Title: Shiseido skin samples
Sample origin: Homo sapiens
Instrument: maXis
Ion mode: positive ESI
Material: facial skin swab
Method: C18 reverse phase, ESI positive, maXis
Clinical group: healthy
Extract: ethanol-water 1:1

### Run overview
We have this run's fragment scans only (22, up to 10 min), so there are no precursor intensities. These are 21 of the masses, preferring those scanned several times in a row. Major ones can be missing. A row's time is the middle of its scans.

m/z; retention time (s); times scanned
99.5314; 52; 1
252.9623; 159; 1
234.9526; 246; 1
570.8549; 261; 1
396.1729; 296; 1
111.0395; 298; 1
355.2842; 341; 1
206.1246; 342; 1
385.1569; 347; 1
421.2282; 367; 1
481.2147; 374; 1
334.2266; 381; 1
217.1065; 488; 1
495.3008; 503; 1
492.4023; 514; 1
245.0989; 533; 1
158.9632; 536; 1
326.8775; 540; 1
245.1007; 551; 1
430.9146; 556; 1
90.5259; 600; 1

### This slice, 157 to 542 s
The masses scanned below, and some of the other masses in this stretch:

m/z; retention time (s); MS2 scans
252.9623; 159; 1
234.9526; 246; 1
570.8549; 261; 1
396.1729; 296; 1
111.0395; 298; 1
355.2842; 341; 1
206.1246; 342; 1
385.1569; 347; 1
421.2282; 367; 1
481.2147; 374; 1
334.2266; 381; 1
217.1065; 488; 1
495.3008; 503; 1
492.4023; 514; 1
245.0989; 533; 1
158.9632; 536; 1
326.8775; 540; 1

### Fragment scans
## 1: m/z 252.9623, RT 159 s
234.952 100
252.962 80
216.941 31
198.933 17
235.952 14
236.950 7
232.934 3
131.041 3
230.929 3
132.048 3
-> Likely inorganic or metal-containing ion.

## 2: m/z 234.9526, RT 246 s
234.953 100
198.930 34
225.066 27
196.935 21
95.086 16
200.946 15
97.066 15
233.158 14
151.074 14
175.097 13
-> Likely inorganic or metal-containing ion. This scan alone may not settle the call.

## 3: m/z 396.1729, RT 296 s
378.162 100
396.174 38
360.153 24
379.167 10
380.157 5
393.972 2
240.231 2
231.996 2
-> Best ion formula, uncertain: C21H28ClFNO3+. This ion alone may not settle the call.
Peaks: 360.153 C21H24ClFNO+ loss of 2 H2O | 378.162 C21H26ClFNO2+ loss of H2O | 396.174 C21H28ClFNO3+ precursor

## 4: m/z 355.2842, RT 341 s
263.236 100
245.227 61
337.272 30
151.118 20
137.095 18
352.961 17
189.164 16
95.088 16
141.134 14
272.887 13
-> Likely formula C21H38O4 ([M+H]+, ion C21H39O4+).
Peaks: 137.095 C9H13O+ | 189.164 C14H21+ | 245.227 C18H29+ | 263.236 C18H31O+ loss of C3H8O3 | 337.272 C21H37O3+ loss of H2O

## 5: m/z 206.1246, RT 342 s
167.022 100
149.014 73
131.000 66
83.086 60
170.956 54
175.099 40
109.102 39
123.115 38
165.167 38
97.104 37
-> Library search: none. Formula: undetermined.

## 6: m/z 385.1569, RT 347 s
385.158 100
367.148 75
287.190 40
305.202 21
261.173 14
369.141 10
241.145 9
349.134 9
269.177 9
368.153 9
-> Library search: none. Formula: undetermined. Losses from the precursor: H2O to 367.148, 2 H2O to 349.134, SO3 to 305.202.

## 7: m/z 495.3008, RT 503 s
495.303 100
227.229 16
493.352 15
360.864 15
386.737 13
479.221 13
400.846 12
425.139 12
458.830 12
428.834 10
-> Ion formula C29H45NaO3P+; adduct and structure open. This ion alone may not settle the call.

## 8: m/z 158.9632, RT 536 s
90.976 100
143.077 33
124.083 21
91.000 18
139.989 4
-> Likely salt cluster ion. This scan alone may not settle the call.

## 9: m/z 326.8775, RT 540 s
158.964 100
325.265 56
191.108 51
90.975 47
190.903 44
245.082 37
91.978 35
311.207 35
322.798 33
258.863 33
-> Reads as salt cluster ion (C2H4O4Cl2F3Na3K+). This scan alone may not settle the call.

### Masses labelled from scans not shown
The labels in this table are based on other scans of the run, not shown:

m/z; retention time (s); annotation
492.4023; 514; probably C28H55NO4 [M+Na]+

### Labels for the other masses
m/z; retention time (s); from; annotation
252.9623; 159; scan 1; probably an inorganic or metal-containing ion
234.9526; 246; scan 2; probably an inorganic or metal-containing ion
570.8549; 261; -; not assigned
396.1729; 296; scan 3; tentatively C21H28ClFNO3+
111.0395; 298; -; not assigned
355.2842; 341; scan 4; probably C21H38O4 [M+H]+
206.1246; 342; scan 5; not assigned
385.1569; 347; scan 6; not assigned
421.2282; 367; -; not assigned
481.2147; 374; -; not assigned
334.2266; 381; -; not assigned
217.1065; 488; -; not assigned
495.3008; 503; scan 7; probably C29H45NaO3P+
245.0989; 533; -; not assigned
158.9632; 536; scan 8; probably a salt cluster ion
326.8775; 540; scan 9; probably a salt cluster ion